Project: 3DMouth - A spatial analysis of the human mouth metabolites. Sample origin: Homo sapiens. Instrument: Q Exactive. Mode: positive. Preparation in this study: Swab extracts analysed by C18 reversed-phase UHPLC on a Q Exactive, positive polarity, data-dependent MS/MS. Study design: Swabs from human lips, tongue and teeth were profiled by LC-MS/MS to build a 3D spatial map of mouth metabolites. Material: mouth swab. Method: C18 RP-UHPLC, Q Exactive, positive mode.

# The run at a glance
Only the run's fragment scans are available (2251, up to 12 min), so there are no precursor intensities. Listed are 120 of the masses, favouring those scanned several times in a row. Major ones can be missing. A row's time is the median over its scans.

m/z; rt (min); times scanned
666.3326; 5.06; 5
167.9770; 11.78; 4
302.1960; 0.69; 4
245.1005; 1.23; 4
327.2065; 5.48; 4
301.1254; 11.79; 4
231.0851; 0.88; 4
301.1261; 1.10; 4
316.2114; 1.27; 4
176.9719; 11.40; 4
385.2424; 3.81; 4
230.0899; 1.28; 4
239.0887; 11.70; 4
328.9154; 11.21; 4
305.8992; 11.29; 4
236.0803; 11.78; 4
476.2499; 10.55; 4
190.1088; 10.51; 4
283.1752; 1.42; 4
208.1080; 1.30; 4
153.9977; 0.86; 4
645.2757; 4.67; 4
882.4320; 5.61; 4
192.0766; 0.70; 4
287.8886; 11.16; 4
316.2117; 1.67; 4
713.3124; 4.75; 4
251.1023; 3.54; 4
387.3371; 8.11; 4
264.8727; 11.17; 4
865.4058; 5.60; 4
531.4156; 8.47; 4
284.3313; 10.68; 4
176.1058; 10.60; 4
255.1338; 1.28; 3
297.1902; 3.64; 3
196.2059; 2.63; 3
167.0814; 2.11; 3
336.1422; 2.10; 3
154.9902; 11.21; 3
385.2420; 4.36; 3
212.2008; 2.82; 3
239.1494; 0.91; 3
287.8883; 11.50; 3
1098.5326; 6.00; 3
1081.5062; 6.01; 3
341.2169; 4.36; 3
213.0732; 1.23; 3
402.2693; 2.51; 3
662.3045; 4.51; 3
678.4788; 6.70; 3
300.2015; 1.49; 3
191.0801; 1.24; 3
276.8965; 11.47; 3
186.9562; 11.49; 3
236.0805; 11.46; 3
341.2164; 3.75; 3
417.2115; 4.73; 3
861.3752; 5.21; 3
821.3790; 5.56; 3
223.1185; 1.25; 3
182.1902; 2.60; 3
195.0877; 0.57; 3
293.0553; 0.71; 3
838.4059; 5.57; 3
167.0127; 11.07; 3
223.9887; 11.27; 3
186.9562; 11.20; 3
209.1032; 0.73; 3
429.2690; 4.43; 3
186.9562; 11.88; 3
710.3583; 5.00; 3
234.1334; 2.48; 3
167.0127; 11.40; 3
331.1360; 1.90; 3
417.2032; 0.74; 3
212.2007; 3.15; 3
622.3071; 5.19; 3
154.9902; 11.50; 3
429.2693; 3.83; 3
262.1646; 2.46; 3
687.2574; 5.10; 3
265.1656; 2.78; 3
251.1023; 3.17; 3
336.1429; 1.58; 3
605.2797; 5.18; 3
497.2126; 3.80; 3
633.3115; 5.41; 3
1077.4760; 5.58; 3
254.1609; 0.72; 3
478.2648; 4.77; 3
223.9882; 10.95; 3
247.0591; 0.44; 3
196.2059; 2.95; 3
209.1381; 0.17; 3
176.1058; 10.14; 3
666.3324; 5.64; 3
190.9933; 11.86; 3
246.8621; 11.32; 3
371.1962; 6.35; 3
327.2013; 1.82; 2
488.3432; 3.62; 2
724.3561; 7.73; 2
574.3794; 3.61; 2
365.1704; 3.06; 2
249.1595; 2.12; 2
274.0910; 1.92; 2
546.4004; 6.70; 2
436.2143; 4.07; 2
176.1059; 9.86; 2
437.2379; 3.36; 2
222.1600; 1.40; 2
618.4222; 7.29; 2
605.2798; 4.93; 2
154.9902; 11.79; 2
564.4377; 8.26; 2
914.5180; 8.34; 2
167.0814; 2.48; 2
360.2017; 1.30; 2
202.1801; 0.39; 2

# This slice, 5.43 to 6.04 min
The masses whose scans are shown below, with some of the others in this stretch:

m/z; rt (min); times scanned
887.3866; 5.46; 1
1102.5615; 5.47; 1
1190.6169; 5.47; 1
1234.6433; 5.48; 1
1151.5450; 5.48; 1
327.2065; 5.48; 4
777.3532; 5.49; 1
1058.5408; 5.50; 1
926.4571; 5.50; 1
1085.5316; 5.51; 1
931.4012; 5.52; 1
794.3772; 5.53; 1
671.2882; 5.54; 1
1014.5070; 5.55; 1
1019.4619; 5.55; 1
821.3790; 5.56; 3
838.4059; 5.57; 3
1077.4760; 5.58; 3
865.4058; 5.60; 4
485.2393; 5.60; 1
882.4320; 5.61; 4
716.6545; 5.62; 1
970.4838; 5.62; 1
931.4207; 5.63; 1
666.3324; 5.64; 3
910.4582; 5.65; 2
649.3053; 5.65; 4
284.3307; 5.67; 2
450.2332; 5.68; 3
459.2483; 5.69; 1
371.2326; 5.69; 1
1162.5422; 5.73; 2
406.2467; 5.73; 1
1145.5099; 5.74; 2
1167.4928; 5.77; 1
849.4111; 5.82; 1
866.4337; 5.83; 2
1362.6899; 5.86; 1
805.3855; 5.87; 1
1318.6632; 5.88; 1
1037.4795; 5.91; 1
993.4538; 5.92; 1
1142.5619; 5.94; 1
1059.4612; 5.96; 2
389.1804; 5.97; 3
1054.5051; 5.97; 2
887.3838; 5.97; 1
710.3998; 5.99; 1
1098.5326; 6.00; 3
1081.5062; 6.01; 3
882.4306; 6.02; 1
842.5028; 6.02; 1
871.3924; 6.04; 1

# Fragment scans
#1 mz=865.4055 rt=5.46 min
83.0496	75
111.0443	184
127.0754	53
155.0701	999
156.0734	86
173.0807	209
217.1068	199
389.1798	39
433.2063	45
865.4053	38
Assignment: Ion formula probably C40H65O20+.
Peak assignments: 83.0496 C5H7O+; 111.0443 C6H7O2+; 127.0754 C7H11O2+; 173.0807 C8H13O4+; 217.1068 C10H17O5+; 865.4053 precursor

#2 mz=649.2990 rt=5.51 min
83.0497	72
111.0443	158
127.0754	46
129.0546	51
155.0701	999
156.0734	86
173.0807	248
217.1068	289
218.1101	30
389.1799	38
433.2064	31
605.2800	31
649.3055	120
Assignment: Ion formula probably C30H49O15+.
Peak assignments: 83.0497 C5H7O+; 111.0443 C6H7O2+; 127.0754 C7H11O2+; 129.0546 C6H9O3+; 173.0807 C8H13O4+; 217.1068 C10H17O5+; 649.3055 precursor
Ranked candidates for C30H48O15 [M+H]+: O=C1CCCCC(=O)OCCOCCOC(=O)CCCCC(=O)OCCOCCOC(=O)CCCCC(=O)OCCOCCO1 (in silico): 22%; something else: 78%

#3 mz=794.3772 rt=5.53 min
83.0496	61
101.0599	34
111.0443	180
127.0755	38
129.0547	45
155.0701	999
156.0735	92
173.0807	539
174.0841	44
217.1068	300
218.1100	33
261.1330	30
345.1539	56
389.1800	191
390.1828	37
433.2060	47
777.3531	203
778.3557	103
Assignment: Ion formula probably C36H60NO18+.
Peak assignments: 83.0496 C5H7O+; 111.0443 C6H7O2+; 129.0547 C6H9O3+; 173.0807 C8H13O4+; 217.1068 C10H17O5+; 345.1539 C16H25O8+; 389.1800 C18H29O9+; 777.3531 C36H57O18+ loss of NH3; 778.3557 C35H56NO18+ loss of CH4

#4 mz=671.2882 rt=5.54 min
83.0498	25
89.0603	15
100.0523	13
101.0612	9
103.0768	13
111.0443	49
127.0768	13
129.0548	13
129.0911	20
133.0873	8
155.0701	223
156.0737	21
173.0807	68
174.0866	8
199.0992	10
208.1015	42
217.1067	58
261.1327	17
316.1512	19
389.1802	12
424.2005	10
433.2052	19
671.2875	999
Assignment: Likely formula C30H48O15 ([M+Na]+, ion C30H48NaO15+). This ion alone may not settle the call.
Peak assignments: 83.0498 C5H7O+; 89.0603 C4H9O2+; 103.0768 C5H11O2+; 111.0443 C6H7O2+; 127.0768 C7H11O2+; 129.0548 C6H9O3+; 129.0911 C7H13O2+; 173.0807 C8H13O4+; 671.2875 precursor

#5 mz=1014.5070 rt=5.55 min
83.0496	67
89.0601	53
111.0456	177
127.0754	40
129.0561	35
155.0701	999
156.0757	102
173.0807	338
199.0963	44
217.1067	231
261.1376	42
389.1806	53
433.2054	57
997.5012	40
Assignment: Fragments with one fitting formula: 111.0456 C6H7O2+, 89.0601 C4H9O2+.

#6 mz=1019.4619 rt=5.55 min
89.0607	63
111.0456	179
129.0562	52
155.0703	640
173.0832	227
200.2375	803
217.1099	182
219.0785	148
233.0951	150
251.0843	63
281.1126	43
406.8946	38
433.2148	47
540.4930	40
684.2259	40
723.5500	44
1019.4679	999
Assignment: Fragments with one fitting formula: 111.0456 C6H7O2+, 89.0607 C4H9O2+.

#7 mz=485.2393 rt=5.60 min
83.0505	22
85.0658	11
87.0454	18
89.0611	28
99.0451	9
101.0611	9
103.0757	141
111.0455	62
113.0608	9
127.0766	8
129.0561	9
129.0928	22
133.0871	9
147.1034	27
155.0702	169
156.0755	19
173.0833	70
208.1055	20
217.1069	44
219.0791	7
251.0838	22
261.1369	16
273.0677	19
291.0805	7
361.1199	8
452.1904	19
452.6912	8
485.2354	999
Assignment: Fragments with one fitting formula: 129.0928 C7H13O2+, 111.0455 C6H7O2+, 89.0611 C4H9O2+, 87.0454 C4H7O2+.

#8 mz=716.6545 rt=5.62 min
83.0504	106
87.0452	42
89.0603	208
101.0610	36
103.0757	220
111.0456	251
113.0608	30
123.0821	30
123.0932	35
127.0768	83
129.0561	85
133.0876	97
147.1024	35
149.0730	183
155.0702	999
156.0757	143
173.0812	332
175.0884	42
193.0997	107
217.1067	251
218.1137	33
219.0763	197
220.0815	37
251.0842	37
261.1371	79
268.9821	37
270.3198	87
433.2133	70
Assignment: Ion formula probably C46H86NO4+. The call may need more than this one scan.
Peak assignments: 83.0504 C5H7O+; 87.0452 C4H7O2+; 103.0757 C5H11O2+; 111.0456 C6H7O2+; 127.0768 C7H11O2+; 129.0561 C6H9O3+; 173.0812 C8H13O4+
Ranked candidates for C46H82O4 [M+NH4]+: CCCCCCCCCCCCCCCC(=O)OC(CO)COC1CCC2(C)C(=CCC3C2CCC2(C)C(C(C)CCCC(C)C)CCC32)C1: 20%; something else: 80%

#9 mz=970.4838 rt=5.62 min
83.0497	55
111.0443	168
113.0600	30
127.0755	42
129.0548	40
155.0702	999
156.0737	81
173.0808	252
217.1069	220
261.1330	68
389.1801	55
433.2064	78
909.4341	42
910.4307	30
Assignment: Ion formula probably C44H76NO22+.
Peak assignments: 83.0497 C5H7O+; 111.0443 C6H7O2+; 127.0755 C7H11O2+; 129.0548 C6H9O3+; 173.0808 C8H13O4+; 217.1069 C10H17O5+; 261.1330 C12H21O6+; 389.1801 C18H29O9+; 909.4341 C42H69O21+ loss of C2H7NO

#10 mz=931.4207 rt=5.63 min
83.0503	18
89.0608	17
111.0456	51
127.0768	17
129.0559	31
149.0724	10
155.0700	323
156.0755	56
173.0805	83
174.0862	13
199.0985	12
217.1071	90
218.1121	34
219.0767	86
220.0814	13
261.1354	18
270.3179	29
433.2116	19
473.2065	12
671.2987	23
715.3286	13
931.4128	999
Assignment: Fragments with one fitting formula: 111.0456 C6H7O2+, 89.0608 C4H9O2+.

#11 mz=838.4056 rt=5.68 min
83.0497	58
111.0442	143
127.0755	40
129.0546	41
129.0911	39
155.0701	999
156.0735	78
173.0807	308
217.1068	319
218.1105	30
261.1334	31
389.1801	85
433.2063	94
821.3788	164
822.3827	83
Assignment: Likely formula C38H60O19 ([M+NH4]+, ion C38H64NO19+).
Peak assignments: 83.0497 C5H7O+; 111.0442 C6H7O2+; 127.0755 C7H11O2+; 129.0546 C6H9O3+; 173.0807 C8H13O4+; 217.1068 C10H17O5+; 389.1801 C18H29O9+; 821.3788 C38H61O19+ loss of NH3; 822.3827 C37H60NO19+ loss of CH4

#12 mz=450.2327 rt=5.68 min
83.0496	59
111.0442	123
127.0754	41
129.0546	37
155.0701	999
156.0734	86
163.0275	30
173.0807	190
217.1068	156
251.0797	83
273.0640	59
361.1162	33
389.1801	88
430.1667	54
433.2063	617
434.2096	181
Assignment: Likely 1,4,7,14,17,20-hexaoxacyclohexacosane-8,13,21,26-tetrone, O=C1CCCCC(=O)OCCOCCOC(=O)CCCCC(=O)OCCOCCO1 (C20H32O10, [M+NH4]+). Class: Carboxylic acids and derivatives.
Peak assignments: 83.0496 C5H7O+; 111.0442 C6H7O2+; 127.0754 C7H11O2+; 173.0807 C8H13O4+; 217.1068 C10H17O5+; 389.1801 C18H29O9+ loss of C2H7NO; 433.2063 C20H33O10+ loss of NH3
Ranked candidates for C20H32O10 [M+NH4]+: 1,4,7,14,17,20-hexaoxacyclohexacosane-8,13,21,26-tetrone, O=C1CCCCC(=O)OCCOCCOC(=O)CCCCC(=O)OCCOCCO1: 73%; something else: 27%

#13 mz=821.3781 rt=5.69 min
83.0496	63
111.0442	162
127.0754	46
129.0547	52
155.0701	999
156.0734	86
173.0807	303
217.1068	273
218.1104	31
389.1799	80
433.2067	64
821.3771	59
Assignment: Appears at about the same time as scan 11, and together they fit one molecule, C38H60O19, as [M+NH4]+ there and [M+H]+ here. So this ion is probably C38H61O19+.
Peak assignments: 83.0496 C5H7O+; 111.0442 C6H7O2+; 127.0754 C7H11O2+; 129.0547 C6H9O3+; 173.0807 C8H13O4+; 217.1068 C10H17O5+; 389.1799 C18H29O9+; 433.2067 C20H33O10+; 821.3771 precursor
Ranked candidates for C38H60O19 [M+H]+: O=C1CCCCC(=O)OCCOCCOC(=O)CCCCC(=O)OCCOC(=O)CCCCC(=O)OCCOCCOC(=O)CCCCC(=O)OCCOCCO1 (in silico): 18%; something else: 82%

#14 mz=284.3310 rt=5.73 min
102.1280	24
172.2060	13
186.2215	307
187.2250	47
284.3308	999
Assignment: Ion formula probably C19H42N+.
Peak assignments: 102.1280 C6H16N+; 172.2060 C11H26N+; 186.2215 C12H28N+ loss of C7H14; 284.3308 precursor

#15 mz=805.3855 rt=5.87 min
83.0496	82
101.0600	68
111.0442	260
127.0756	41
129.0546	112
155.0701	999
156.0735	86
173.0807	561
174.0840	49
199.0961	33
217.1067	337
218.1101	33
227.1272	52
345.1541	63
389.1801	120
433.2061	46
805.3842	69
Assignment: Likely formula C38H60O18 ([M+H]+, ion C38H61O18+).
Peak assignments: 83.0496 C5H7O+; 101.0600 C5H9O2+; 111.0442 C6H7O2+; 127.0756 C7H11O2+; 129.0546 C6H9O3+; 173.0807 C8H13O4+; 217.1067 C10H17O5+; 227.1272 C12H19O4+; 345.1541 C16H25O8+; 389.1801 C18H29O9+; 805.3842 precursor

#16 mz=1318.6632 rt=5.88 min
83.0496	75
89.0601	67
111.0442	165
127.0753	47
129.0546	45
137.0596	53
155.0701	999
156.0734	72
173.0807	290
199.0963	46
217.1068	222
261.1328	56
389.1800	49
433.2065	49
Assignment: Ion formula probably C60H104NO30+. This ion alone may not settle the call.
Peak assignments: 83.0496 C5H7O+; 89.0601 C4H9O2+; 111.0442 C6H7O2+; 127.0753 C7H11O2+; 129.0546 C6H9O3+; 137.0596 C8H9O2+; 173.0807 C8H13O4+; 199.0963 C10H15O4+; 217.1068 C10H17O5+; 261.1328 C12H21O6+; 389.1800 C18H29O9+

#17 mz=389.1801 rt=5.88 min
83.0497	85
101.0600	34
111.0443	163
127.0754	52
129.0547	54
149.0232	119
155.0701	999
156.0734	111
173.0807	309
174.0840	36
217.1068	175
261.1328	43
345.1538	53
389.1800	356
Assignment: [M+H]+ of C18H28O9; best candidate, uncertain: 1,4,7,14,17-pentaoxacyclotricosane-8,13,18,23-tetrone, O=C1CCCCC(=O)OCCOC(=O)CCCCC(=O)OCCOCCO1.
Peak assignments: 83.0497 C5H7O+; 111.0443 C6H7O2+; 127.0754 C7H11O2+; 129.0547 C6H9O3+; 149.0232 C8H5O3+; 173.0807 C8H13O4+; 217.1068 C10H17O5+; 261.1328 C12H21O6+; 345.1538 C16H25O8+ loss of C2H4O; 389.1800 precursor
Ranked candidates for C18H28O9 [M+H]+: 1,4,7,14,17-pentaoxacyclotricosane-8,13,18,23-tetrone, O=C1CCCCC(=O)OCCOC(=O)CCCCC(=O)OCCOCCO1: 65%; something else: 35%

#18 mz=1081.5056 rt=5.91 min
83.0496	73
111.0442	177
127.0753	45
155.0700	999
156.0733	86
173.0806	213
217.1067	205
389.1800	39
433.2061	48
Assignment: Ion formula probably C50H81O25+.
Peak assignments: 83.0496 C5H7O+; 111.0442 C6H7O2+; 127.0753 C7H11O2+; 173.0806 C8H13O4+; 217.1067 C10H17O5+

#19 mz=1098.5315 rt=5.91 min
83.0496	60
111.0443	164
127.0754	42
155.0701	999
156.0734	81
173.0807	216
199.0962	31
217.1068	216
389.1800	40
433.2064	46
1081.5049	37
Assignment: Likely formula C50H80O25 ([M+NH4]+, ion C50H84NO25+).
Peak assignments: 83.0496 C5H7O+; 111.0443 C6H7O2+; 127.0754 C7H11O2+; 173.0807 C8H13O4+; 217.1068 C10H17O5+; 389.1800 C18H29O9+

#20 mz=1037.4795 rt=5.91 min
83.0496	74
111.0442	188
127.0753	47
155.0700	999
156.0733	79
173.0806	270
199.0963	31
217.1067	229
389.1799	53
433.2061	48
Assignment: Ion formula probably C48H77O24+.
Peak assignments: 83.0496 C5H7O+; 111.0442 C6H7O2+; 127.0753 C7H11O2+; 173.0806 C8H13O4+; 217.1067 C10H17O5+; 389.1799 C18H29O9+

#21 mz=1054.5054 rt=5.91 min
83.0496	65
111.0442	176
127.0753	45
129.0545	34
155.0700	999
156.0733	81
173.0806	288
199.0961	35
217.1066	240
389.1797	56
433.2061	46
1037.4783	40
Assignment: Ion formula probably C48H80NO24+.
Peak assignments: 83.0496 C5H7O+; 111.0442 C6H7O2+; 127.0753 C7H11O2+; 173.0806 C8H13O4+; 217.1066 C10H17O5+

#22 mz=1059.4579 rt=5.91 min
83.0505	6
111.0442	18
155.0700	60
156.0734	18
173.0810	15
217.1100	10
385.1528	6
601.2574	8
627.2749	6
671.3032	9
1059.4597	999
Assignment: Likely formula C48H76O24 ([M+Na]+, ion C48H76NaO24+). This ion alone may not settle the call.
Peak assignments: 83.0505 C5H7O+; 111.0442 C6H7O2+; 173.0810 C8H13O4+; 385.1528 C18H25O9+; 1059.4597 precursor

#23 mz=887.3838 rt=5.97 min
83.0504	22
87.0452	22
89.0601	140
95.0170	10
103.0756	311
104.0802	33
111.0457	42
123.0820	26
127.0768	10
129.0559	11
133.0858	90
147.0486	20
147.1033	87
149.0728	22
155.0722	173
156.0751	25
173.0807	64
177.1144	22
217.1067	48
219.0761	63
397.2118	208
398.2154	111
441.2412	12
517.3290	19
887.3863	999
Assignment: Likely formula C40H64O20 ([M+Na]+, ion C40H64NaO20+). This ion alone may not settle the call.
Peak assignments: 83.0504 C5H7O+; 87.0452 C4H7O2+; 89.0601 C4H9O2+; 103.0756 C5H11O2+; 111.0457 C6H7O2+; 123.0820 C8H11O+; 147.1033 C7H15O3+; 173.0807 C8H13O4+; 177.1144 C8H17O4+; 517.3290 C32H46NaO4+; 887.3863 precursor

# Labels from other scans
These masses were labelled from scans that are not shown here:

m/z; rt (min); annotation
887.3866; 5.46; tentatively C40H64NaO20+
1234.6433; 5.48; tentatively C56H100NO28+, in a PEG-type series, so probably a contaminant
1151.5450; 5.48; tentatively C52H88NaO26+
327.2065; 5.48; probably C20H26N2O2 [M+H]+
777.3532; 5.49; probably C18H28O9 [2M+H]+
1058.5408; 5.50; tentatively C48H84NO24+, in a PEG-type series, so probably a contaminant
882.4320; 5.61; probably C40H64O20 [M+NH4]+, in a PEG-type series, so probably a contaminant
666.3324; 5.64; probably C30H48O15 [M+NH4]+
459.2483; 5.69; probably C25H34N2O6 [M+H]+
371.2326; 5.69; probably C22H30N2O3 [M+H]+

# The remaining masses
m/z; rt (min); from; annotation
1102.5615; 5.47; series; probably an ethoxylated polymer, one of a series with steps of C2H4O
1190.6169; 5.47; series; probably an ethoxylated polymer, one of a series with steps of C2H4O
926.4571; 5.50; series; probably an ethoxylated polymer, one of a series with steps of C2H4O
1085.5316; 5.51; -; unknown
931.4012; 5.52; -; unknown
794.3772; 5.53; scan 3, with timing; probably [2M+NH4]+ of the molecule that gives 777.3532 (C18H28O9)
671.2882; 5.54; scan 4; probably C30H48O15 [M+Na]+
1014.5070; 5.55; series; probably an ethoxylated polymer, one of a series with steps of C2H4O
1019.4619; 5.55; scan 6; unknown
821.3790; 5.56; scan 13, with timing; probably [M+H]+ of the molecule that gives 838.4059 (C38H60O19), in a PEG-type series, so probably a contaminant
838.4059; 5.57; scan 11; probably C38H60O19 [M+NH4]+, in a PEG-type series, so probably a contaminant
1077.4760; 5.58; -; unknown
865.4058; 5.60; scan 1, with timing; probably [M+H]+ of the molecule that gives 882.4320 (C40H64O20), in a PEG-type series, so probably a contaminant
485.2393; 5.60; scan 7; unknown
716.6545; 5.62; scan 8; tentatively C46H86NO4+
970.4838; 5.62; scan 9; tentatively C44H76NO22+, in a PEG-type series, so probably a contaminant
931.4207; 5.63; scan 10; unknown
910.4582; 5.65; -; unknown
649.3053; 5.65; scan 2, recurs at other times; tentatively C30H49O15+ (perhaps background, or a peak's tail)
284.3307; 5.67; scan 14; tentatively C19H42N+
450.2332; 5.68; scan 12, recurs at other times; likely 1,4,7,14,17,20-hexaoxacyclohexacosane-8,13,21,26-tetrone, C20H32O10 [M+NH4]+, usually a lab contaminant (perhaps background, or a peak's tail)
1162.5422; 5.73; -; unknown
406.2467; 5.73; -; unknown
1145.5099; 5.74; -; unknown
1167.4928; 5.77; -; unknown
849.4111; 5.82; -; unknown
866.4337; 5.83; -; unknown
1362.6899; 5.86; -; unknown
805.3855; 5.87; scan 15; probably C38H60O18 [M+H]+
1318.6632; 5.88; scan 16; tentatively C60H104NO30+
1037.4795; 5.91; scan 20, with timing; probably [M+H]+ of the molecule that gives 1059.4612 (C48H76O24)
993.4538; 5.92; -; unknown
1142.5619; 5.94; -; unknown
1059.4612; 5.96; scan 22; probably C48H76O24 [M+Na]+
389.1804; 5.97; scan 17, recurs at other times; tentatively 1,4,7,14,17-pentaoxacyclotricosane-8,13,18,23-tetrone, C18H28O9 [M+H]+, usually a lab contaminant (perhaps background, or a peak's tail)
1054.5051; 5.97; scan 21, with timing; probably [M+NH4]+ of the molecule that gives 1059.4612 (C48H76O24)
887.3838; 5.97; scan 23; probably C40H64O20 [M+Na]+
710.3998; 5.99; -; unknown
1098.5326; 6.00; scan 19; probably C50H80O25 [M+NH4]+
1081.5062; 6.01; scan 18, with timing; probably [M+H]+ of the molecule that gives 1098.5326 (C50H80O25)
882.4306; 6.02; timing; probably [M+NH4]+ of the molecule that gives 887.3838 (C40H64O20)
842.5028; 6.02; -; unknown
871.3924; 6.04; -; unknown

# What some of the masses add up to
- At 5.49 min, 2 masses probably come from one molecule, C18H28O9: 777.3532 [2M+H]+ and 794.3772 [2M+NH4]+.
- At 5.57 min, 2 masses probably come from one molecule, C38H60O19, in a PEG-type series, so probably a contaminant: 838.4059 [M+NH4]+ and 821.3790 [M+H]+.
- At 5.61 min, 2 masses probably come from one molecule, C40H64O20, in a PEG-type series, so probably a contaminant: 882.4320 [M+NH4]+ and 865.4058 [M+H]+.
- At 5.96 min, 3 masses probably come from one molecule, C48H76O24: 1059.4612 [M+Na]+, 1037.4795 [M+H]+ and 1054.5051 [M+NH4]+.
- At 5.97 min, 2 masses probably come from one molecule, C40H64O20: 887.3838 [M+Na]+ and 882.4306 [M+NH4]+.
- At 6.00 min, 2 masses probably come from one molecule, C50H80O25: 1098.5326 [M+NH4]+ and 1081.5062 [M+H]+.